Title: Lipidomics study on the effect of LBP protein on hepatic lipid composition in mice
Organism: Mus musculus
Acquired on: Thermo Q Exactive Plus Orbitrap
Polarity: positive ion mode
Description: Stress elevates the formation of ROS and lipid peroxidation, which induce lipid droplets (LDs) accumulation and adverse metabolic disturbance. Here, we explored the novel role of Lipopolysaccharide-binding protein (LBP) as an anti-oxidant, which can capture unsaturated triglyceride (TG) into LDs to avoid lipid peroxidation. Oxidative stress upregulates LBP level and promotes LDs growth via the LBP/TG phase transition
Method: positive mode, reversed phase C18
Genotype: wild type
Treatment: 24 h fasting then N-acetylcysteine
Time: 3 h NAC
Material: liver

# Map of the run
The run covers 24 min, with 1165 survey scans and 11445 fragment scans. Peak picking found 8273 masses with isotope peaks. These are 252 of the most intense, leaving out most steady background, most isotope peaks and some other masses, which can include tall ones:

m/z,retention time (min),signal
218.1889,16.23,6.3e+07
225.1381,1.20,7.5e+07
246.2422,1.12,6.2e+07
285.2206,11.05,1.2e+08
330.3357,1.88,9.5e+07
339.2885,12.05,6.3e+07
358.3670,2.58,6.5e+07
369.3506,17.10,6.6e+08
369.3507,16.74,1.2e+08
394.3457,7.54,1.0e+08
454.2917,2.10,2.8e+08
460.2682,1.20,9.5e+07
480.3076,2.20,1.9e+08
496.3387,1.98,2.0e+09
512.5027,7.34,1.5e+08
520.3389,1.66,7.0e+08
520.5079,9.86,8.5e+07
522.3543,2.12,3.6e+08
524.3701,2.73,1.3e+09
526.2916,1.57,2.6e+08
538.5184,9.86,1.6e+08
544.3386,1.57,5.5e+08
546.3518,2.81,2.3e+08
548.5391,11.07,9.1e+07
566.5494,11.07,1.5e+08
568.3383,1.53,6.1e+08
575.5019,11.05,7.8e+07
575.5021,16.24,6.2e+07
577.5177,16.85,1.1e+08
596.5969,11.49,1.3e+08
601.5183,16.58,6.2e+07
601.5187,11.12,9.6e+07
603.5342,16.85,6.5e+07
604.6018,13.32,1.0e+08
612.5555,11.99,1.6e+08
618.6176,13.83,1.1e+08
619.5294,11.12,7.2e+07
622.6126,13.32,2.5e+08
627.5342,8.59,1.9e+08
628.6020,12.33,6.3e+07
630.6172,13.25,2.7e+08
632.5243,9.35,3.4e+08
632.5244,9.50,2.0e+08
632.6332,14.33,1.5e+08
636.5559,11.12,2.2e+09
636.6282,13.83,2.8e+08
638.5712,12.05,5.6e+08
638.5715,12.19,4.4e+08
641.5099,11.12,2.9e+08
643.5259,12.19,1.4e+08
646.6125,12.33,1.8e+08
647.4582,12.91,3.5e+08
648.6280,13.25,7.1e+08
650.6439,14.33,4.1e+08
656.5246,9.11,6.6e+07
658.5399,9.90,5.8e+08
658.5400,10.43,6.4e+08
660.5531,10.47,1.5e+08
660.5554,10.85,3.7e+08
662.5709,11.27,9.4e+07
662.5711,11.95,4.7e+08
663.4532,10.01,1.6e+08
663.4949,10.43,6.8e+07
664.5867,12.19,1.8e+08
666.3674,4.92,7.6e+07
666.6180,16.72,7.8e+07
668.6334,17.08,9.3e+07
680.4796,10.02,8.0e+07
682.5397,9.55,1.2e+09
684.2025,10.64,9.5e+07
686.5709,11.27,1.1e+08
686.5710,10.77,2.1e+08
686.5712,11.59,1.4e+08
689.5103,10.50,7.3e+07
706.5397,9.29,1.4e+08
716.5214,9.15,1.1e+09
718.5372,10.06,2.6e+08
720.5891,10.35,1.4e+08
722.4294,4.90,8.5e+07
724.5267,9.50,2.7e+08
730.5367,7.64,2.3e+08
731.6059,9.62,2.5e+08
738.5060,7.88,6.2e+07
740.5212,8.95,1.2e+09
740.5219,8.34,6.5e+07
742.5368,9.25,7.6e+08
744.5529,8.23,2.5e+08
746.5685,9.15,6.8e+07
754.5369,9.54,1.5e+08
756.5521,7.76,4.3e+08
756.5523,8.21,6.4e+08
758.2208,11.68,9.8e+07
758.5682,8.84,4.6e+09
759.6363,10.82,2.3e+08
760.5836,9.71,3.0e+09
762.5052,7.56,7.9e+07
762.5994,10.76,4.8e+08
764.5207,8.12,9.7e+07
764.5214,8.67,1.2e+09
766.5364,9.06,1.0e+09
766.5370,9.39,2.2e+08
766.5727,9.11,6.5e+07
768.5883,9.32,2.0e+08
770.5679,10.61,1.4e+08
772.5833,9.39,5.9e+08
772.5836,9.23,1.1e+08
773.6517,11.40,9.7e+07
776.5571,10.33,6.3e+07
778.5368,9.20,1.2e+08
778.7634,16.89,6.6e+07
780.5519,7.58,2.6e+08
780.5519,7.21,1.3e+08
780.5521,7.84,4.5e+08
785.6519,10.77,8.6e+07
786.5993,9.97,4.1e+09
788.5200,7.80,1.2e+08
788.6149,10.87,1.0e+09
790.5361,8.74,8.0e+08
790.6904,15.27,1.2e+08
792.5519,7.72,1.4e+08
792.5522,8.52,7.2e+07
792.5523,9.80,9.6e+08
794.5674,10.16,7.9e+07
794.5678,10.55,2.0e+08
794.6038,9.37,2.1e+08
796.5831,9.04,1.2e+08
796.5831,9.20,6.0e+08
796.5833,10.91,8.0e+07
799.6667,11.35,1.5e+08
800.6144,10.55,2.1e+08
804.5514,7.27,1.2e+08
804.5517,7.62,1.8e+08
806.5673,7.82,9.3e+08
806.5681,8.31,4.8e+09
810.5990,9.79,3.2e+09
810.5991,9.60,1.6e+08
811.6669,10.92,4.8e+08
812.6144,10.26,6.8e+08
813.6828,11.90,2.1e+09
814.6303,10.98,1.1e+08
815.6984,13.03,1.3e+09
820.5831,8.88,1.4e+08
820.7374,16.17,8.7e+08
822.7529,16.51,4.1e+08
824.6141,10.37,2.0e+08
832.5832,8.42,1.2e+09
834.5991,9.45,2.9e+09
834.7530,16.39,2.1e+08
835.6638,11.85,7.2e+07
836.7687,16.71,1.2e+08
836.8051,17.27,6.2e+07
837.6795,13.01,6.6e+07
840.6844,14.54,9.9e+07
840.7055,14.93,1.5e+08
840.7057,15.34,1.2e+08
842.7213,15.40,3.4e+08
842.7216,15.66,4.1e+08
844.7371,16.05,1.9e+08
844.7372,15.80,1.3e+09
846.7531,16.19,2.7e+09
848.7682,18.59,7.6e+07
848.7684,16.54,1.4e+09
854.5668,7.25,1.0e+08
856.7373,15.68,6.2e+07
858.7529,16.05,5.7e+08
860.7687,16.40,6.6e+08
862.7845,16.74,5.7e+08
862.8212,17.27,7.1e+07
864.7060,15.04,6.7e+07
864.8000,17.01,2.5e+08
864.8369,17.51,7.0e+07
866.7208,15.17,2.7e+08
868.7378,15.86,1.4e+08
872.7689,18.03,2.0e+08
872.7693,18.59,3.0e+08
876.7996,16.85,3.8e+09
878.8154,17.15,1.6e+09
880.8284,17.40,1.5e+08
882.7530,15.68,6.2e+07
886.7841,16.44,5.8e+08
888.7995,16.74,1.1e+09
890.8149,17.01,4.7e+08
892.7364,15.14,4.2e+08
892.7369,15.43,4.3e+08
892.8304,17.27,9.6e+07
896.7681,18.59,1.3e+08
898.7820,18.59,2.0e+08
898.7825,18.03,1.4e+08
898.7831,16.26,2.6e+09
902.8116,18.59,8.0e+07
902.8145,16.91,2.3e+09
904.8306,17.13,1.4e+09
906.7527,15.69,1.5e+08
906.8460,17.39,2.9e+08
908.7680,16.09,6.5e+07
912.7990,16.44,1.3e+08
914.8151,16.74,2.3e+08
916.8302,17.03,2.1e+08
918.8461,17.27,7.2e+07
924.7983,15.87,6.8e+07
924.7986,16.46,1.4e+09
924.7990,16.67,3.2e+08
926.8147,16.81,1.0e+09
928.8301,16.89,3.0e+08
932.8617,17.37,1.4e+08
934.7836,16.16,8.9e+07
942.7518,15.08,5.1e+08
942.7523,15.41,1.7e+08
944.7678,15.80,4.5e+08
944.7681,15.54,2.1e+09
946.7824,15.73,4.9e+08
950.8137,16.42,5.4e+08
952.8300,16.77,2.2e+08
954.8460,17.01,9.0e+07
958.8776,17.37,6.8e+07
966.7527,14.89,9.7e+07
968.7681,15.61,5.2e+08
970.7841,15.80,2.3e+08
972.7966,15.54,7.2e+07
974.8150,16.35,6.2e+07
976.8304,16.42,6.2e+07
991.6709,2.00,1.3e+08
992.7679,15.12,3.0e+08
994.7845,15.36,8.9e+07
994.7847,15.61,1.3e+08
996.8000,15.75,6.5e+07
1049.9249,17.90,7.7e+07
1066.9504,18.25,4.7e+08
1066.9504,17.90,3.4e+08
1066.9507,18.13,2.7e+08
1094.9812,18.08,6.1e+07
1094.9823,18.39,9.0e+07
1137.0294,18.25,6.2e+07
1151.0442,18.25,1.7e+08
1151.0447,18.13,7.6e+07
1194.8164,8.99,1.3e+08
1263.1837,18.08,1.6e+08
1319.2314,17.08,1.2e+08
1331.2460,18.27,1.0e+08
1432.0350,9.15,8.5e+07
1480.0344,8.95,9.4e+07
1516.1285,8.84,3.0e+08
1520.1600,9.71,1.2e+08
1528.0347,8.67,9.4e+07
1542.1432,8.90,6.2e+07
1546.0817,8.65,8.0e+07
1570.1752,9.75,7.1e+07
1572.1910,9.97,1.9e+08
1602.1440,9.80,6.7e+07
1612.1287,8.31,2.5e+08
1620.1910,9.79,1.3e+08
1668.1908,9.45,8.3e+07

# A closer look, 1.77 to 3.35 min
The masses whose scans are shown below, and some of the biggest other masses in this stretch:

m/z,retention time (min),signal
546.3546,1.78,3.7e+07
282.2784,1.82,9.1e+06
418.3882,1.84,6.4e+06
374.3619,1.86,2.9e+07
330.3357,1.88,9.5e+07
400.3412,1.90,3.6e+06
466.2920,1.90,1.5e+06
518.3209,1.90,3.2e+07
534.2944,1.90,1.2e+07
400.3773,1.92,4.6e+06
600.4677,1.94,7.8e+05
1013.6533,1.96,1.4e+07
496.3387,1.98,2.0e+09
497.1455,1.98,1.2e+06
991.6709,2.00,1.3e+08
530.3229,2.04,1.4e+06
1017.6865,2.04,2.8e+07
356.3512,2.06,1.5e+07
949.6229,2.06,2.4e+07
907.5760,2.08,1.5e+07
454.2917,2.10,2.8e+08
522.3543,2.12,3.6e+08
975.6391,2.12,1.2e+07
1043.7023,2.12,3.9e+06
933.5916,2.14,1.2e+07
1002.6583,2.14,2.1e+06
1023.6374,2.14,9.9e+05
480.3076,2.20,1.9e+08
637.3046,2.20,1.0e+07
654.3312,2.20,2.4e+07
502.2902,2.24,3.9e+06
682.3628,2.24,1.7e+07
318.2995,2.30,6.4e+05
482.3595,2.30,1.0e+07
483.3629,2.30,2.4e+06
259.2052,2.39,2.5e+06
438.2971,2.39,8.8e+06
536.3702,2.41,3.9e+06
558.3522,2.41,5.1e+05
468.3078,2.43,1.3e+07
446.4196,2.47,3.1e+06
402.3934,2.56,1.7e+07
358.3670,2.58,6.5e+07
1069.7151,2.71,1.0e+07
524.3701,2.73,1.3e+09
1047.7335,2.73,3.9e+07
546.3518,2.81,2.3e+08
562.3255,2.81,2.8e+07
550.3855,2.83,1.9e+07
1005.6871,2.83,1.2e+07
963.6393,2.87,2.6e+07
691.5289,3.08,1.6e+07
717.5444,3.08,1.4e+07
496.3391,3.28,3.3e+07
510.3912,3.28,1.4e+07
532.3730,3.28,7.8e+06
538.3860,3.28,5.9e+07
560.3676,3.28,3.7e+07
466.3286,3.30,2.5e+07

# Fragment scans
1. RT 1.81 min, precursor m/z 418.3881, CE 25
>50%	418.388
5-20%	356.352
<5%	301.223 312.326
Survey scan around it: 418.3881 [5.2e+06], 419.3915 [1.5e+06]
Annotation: Composition C24H52NO4+; not identified further. Estimated probability 0.92.
Fragment ions:
m/z 312.326 C20H42NO+
m/z 356.352 C22H46NO2+ loss of C2H6O2
m/z 418.388 C24H52NO4+ (precursor)

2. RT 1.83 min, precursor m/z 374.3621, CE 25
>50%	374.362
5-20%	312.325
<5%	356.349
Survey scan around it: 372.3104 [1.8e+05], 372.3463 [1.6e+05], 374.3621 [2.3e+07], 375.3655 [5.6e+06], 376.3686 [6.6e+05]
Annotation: Composition C22H48NO3+; not identified further. Estimated probability 0.98.
Fragment ions:
m/z 312.325 C20H42NO+ loss of C2H6O2
m/z 374.362 C22H48NO3+ (precursor)
Structure candidates, most likely first:
7% 2-[hexadecyl-[2-(2-hydroxyethoxy)ethyl]amino]ethanol, CCCCCCCCCCCCCCCCN(CCO)CCOCCO as [M+H]+
4% hexadecyl-tris(2-hydroxyethyl)azanium, CCCCCCCCCCCCCCCC[N+](CCO)(CCO)CCO as [M]+
4% hydroxy-bis(2-hydroxyethyl)-octadecylazanium, CCCCCCCCCCCCCCCCCC[N+](O)(CCO)CCO as [M]+
3% N,N-bis(3-hydroxypropyl)hexadecan-1-amine oxide, CCCCCCCCCCCCCCCC[N+]([O-])(CCCO)CCCO as [M+H]+
82% other

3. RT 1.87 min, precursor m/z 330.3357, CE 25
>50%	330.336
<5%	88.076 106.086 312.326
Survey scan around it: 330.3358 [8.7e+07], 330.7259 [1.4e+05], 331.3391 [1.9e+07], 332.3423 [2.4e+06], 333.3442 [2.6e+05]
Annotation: Composition C20H44NO2+; not identified further. Estimated probability 1.00.
Fragment ions:
m/z 312.326 C20H42NO+ loss of H2O
m/z 330.336 C20H44NO2+ (precursor)

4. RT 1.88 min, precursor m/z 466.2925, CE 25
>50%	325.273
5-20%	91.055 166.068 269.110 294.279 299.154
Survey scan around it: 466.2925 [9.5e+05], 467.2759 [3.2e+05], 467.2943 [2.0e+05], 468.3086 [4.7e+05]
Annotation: LPE 17:1, C22H44NO7P, [M+H]+; lysophosphatidylethanolamine by its class-specific fragments.
Fragment ions:
m/z 91.055 C7H7+
m/z 294.279 C19H36NO+

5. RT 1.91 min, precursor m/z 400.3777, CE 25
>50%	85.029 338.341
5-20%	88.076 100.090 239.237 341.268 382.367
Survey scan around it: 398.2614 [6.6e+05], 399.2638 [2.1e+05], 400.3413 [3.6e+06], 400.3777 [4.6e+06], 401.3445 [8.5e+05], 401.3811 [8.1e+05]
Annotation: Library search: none. No formula scored well. By mass alone: 88.076 C4H10NO+, 85.029 C4H5O2+.

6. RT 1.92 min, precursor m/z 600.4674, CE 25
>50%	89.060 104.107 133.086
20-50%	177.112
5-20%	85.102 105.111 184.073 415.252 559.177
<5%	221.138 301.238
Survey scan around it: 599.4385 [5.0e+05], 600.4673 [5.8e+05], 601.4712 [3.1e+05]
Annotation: Composition C30H66NO10+; not identified further. Estimated probability 0.99. Class: Organooxygen compounds.
Fragment ions:
m/z 85.102 C6H13+
m/z 89.060 C4H9O2+
m/z 133.086 C6H13O3+
m/z 177.112 C8H17O4+
m/z 221.138 C10H21O5+
m/z 301.238 C17H33O4+

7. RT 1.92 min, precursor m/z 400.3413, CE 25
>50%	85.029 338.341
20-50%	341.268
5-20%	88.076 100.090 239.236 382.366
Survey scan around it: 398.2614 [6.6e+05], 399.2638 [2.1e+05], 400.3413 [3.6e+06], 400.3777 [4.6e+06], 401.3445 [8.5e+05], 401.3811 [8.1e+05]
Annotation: Composition C23H46NO4+; not identified further. Estimated probability 1.00.
Fragment ions:
m/z 85.029 C4H5O2+
m/z 88.076 C4H10NO+
m/z 341.268 C20H37O4+ loss of C3H9N

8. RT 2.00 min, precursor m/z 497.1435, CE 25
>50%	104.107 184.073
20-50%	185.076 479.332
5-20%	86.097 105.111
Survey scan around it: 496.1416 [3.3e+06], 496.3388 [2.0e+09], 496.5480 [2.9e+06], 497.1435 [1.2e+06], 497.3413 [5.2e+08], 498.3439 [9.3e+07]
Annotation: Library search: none. No formula scored well. By mass alone: 104.107 C5H14NO+, 86.097 C5H12N+. Possible markers: 104.107 (choline). The spectrum may be mixed.

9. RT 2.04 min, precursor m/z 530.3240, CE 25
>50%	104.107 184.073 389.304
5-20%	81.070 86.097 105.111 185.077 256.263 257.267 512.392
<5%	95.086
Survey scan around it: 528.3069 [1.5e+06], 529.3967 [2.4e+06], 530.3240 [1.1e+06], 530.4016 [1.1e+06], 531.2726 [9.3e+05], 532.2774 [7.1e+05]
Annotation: Composition C27H49NO7P+; not identified further.

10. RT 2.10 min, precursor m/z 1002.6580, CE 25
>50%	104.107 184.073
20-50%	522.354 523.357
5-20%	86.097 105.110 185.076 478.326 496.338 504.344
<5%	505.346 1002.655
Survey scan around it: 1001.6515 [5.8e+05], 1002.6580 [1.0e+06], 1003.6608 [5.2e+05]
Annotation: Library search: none. No formula scored well. By mass alone: 104.107 C5H14NO+, 86.097 C5H12N+. Possible markers: 104.107 (choline).

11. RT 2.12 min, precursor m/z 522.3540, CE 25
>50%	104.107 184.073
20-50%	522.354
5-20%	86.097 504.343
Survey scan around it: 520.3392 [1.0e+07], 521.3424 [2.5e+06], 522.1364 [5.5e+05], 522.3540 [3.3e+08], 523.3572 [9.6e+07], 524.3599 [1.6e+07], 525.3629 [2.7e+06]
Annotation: Fragments are those of a lysophosphatidylcholine. Mass fits LPC 18:1, C26H52NO7P, as [M+H]+.
Fragment ions:
m/z 86.097 C5H12N+
m/z 104.107 C5H14NO+
m/z 184.073 C5H15NO4P+
m/z 522.354 C26H53NO7P+ (precursor)

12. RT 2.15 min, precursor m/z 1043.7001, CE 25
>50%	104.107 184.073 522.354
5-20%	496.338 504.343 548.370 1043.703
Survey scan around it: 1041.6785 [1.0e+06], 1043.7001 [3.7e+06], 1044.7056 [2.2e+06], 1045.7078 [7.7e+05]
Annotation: Comes out with scan 11, and together they fit one molecule, C26H52NO7P, as [M+H]+ there and [2M+H]+ here. So this ion is probably C52H105N2O14P2+.
Fragment ions:
m/z 104.107 C5H14NO+
m/z 184.073 C5H15NO4P+
m/z 1043.703 C52H105N2O14P2+ (precursor)

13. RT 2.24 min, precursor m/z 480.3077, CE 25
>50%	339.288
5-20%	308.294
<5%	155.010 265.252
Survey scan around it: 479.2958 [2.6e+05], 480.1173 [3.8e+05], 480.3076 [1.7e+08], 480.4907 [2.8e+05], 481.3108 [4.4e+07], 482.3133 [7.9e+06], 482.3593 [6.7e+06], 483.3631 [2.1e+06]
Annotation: Level 3: LPE 18:1 | C23H46NO7P | [M+H]+.
Fragment ions:
m/z 155.010 C3H8O5P+

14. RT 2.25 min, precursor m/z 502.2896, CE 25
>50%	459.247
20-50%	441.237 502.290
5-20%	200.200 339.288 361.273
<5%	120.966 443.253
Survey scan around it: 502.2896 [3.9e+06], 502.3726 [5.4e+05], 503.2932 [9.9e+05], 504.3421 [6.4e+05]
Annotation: Appears at about the same time as scan 13, and the two masses fit one molecule, C23H46NO7P, as [M+H]+ there and [M+Na]+ here. C23H46NO7P, seen as [M+Na]+: LPE 18:1. (lysophosphatidylethanolamine).
Fragment ions:
m/z 339.288 C19H40NaO3+
m/z 361.273 C21H38NaO3+
m/z 441.237 C21H39NaO6P+ loss of C2H7NO
m/z 459.247 C21H41NaO7P+ loss of C2H5N
m/z 502.290 C23H46NNaO7P+ (precursor)

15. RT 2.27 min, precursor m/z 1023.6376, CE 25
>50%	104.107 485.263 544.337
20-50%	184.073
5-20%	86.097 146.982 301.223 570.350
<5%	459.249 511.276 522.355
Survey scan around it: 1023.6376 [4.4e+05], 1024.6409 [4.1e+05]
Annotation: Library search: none. No formula scored well. By mass alone: 104.107 C5H14NO+, 86.097 C5H12N+. Possible markers: 104.107 (choline).

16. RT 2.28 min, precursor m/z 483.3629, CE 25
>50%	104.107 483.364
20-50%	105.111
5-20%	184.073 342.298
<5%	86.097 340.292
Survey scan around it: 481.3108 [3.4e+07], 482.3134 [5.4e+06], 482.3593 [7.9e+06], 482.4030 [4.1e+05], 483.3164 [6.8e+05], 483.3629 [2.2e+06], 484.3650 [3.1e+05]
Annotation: Tentatively the lipid LPC O-16:0 (C24H52NO6P, [M+H]+). What was isolated is the M+1 isotope of that ion. Estimated probability 0.64.

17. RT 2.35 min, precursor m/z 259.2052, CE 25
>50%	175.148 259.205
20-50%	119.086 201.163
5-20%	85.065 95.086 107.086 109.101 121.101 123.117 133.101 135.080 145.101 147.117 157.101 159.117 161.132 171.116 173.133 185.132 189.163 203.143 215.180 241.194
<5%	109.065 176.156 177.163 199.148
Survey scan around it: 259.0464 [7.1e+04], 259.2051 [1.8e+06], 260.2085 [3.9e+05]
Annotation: Composition C18H27O+; not identified further. Estimated probability 1.00. Class: Prenol lipids.
Fragment ions:
m/z 85.065 C5H9O+
m/z 95.086 C7H11+
m/z 107.086 C8H11+
m/z 109.065 C7H9O+
m/z 109.101 C8H13+
m/z 119.086 C9H11+
m/z 121.101 C9H13+
m/z 123.117 C9H15+
m/z 133.101 C10H13+
m/z 135.080 C9H11O+
m/z 145.101 C11H13+
m/z 147.117 C11H15+
m/z 157.101 C12H13+
m/z 159.117 C12H15+
m/z 161.132 C12H17+ loss of C6H10O
m/z 171.116 C13H15+ loss of C5H12O
m/z 173.133 C13H17+ loss of C5H10O
m/z 175.148 C13H19+ loss of C5H8O
m/z 177.163 C13H21+ loss of C5H6O
m/z 185.132 C14H17+ loss of C4H10O
m/z 189.163 C14H21+ loss of C4H6O
m/z 199.148 C15H19+ loss of C3H8O
m/z 201.163 C15H21+ loss of C3H6O
m/z 203.143 C14H19O+ loss of C4H8
m/z 215.180 C16H23+ loss of C2H4O
m/z 259.205 C18H27O+ (precursor)

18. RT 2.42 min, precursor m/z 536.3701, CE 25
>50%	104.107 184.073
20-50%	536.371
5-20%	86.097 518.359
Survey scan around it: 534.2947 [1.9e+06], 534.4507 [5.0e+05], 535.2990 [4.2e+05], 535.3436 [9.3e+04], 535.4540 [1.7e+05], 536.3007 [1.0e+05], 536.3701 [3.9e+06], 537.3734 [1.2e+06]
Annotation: Level 3: LPC 19:1 | C27H54NO7P | [M+H]+. Double-bond position and branching are not determined.
Fragment ions:
m/z 86.097 C5H12N+
m/z 104.107 C5H14NO+
m/z 184.073 C5H15NO4P+
m/z 518.359 C27H53NO6P+ loss of H2O
m/z 536.371 C27H55NO7P+ (precursor)

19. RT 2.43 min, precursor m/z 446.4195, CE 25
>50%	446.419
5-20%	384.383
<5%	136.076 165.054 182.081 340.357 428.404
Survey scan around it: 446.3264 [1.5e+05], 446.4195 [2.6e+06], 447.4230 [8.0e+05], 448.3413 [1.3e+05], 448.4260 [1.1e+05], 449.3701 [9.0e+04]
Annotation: Ion formula probably C26H56NO4+. Estimated probability 0.79.
Fragment ions:
m/z 340.357 C22H46NO+
m/z 384.383 C24H50NO2+ loss of C2H6O2
m/z 446.419 C26H56NO4+ (precursor)

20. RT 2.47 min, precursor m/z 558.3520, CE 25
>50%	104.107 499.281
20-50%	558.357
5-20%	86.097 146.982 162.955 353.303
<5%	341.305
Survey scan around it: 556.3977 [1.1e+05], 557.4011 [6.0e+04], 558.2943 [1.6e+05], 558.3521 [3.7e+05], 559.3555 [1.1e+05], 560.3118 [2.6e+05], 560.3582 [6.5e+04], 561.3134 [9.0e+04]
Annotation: Appears at about the same time as scan 18, and together they fit one molecule, C27H54NO7P, as [M+H]+ there and [M+Na]+ here. Tentatively the lipid LPC 19:1 (C27H54NO7P, [M+Na]+). Estimated probability 0.50.
Fragment ions:
m/z 86.097 C5H12N+
m/z 104.107 C5H14NO+
m/z 146.982 C2H5NaO4P+
m/z 341.305 C21H41O3+
m/z 353.303 C20H42NaO3+
m/z 499.281 C24H45NaO7P+ loss of C3H9N
m/z 558.357 C27H54NNaO7P+ (precursor)

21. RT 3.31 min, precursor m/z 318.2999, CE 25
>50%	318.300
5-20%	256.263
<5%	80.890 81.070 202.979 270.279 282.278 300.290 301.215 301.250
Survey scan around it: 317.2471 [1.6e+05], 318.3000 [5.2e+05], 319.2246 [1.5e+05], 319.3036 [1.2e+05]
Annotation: Composition C18H40NO3+; not identified further. This scan alone may not settle the call.

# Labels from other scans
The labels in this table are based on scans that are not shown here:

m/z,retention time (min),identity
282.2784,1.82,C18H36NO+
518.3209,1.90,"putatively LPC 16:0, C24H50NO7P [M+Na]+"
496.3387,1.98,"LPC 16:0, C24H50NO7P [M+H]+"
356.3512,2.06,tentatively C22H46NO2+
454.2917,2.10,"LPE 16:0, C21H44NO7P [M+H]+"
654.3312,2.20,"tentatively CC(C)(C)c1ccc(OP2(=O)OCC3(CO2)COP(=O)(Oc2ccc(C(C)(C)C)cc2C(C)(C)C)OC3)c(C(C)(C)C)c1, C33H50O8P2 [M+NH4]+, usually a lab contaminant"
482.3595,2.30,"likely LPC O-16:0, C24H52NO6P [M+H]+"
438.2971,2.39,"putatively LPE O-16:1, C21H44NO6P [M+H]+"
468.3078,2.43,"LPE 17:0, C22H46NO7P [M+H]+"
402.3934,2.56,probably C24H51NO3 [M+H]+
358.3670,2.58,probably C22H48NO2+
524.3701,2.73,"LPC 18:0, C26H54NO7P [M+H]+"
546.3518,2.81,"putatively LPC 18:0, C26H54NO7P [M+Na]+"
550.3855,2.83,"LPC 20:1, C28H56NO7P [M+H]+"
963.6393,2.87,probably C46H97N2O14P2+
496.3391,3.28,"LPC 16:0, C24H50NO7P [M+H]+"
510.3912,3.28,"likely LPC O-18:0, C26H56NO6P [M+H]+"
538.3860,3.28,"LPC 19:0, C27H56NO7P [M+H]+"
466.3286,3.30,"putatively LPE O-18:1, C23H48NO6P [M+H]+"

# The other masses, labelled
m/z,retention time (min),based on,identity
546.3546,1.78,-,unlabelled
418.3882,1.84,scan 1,C24H52NO4+
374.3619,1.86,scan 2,C22H48NO3+
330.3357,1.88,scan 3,C20H44NO2+
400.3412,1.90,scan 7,C23H46NO4+
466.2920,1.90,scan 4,"LPE 17:1, C22H44NO7P [M+H]+"
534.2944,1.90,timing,probably [M+K]+ of the molecule that gives 518.3209 (putatively LPC 16:0)
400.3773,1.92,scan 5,unlabelled
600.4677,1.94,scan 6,C30H66NO10+
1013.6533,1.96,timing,probably [2M+Na]+ of the molecule that gives 496.3387 (LPC 16:0)
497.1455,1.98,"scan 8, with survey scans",probably an isotope peak of 496.1409
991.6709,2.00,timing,probably [2M+H]+ of the molecule that gives 496.3387 (LPC 16:0)
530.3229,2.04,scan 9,probably C27H49NO7P+
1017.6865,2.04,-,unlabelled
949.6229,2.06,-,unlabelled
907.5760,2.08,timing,probably [2M+H]+ of the molecule that gives 454.2917 (LPE 16:0)
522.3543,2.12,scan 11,"LPC 18:1, C26H52NO7P [M+H]+"
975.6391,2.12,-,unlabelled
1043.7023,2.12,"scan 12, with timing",probably [2M+H]+ of the molecule that gives 522.3543 (LPC 18:1)
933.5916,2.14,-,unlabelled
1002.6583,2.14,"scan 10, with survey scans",probably an isotope peak of 1001.6547
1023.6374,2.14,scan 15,unlabelled
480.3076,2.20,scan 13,"LPE 18:1, C23H46NO7P [M+H]+"
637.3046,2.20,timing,"probably [M+H]+ of the molecule that gives 654.3312 (C33H50O8P2), usually a lab contaminant"
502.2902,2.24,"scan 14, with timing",probably [M+Na]+ of the molecule that gives 480.3076 (LPE 18:1)
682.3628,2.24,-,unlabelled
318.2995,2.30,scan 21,probably C18H40NO3+
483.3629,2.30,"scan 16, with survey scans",probably an isotope peak of 482.3595
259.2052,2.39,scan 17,C18H27O+
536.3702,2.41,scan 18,"LPC 19:1, C27H54NO7P [M+H]+"
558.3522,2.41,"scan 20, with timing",probably [M+Na]+ of the molecule that gives 536.3702 (LPC 19:1)
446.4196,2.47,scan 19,tentatively C26H56NO4+
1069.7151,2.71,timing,probably [2M+Na]+ of the molecule that gives 524.3701 (LPC 18:0)
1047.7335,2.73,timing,probably [2M+H]+ of the molecule that gives 524.3701 (LPC 18:0)
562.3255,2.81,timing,probably [M+K]+ of the molecule that gives 546.3518 (putatively LPC 18:0)
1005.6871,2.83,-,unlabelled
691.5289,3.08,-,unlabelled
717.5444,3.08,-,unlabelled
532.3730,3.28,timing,probably [M+Na]+ of the molecule that gives 510.3912 (likely LPC O-18:0)
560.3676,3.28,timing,probably [M+Na]+ of the molecule that gives 538.3860 (LPC 19:0)

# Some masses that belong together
- At 1.90 min, 2 masses probably come from one molecule, putatively LPC 16:0 (C24H50NO7P): 518.3209 [M+Na]+ and 534.2944 [M+K]+.
- At 1.98 min, 3 masses probably come from one molecule, LPC 16:0 (C24H50NO7P): 496.3387 [M+H]+, 991.6709 [2M+H]+ and 1013.6533 [2M+Na]+.
- At 2.10 min, 2 masses probably come from one molecule, LPE 16:0 (C21H44NO7P): 454.2917 [M+H]+ and 907.5760 [2M+H]+.
- At 2.12 min, 2 masses probably come from one molecule, LPC 18:1 (C26H52NO7P): 522.3543 [M+H]+ and 1043.7023 [2M+H]+.
- At 2.20 min, 2 masses probably come from one molecule, LPE 18:1 (C23H46NO7P): 480.3076 [M+H]+ and 502.2902 [M+Na]+.
- At 2.20 min, 2 masses probably come from one molecule, tentatively CC(C)(C)c1ccc(OP2(=O)OCC3(CO2)COP(=O)(Oc2ccc(C(C)(C)C)cc2C(C)(C)C)OC3)c(C(C)(C)C)c1 (C33H50O8P2), usually a lab contaminant: 654.3312 [M+NH4]+ and 637.3046 [M+H]+.
- At 2.41 min, 2 masses probably come from one molecule, LPC 19:1 (C27H54NO7P): 536.3702 [M+H]+ and 558.3522 [M+Na]+.
- At 2.73 min, 3 masses probably come from one molecule, LPC 18:0 (C26H54NO7P): 524.3701 [M+H]+, 1047.7335 [2M+H]+ and 1069.7151 [2M+Na]+.
- At 2.81 min, 2 masses probably come from one molecule, putatively LPC 18:0 (C26H54NO7P): 546.3518 [M+Na]+ and 562.3255 [M+K]+.
- At 3.28 min, 2 masses probably come from one molecule, LPC 19:0 (C27H56NO7P): 538.3860 [M+H]+ and 560.3676 [M+Na]+.
- At 3.28 min, 2 masses probably come from one molecule, likely LPC O-18:0 (C26H56NO6P): 510.3912 [M+H]+ and 532.3730 [M+Na]+.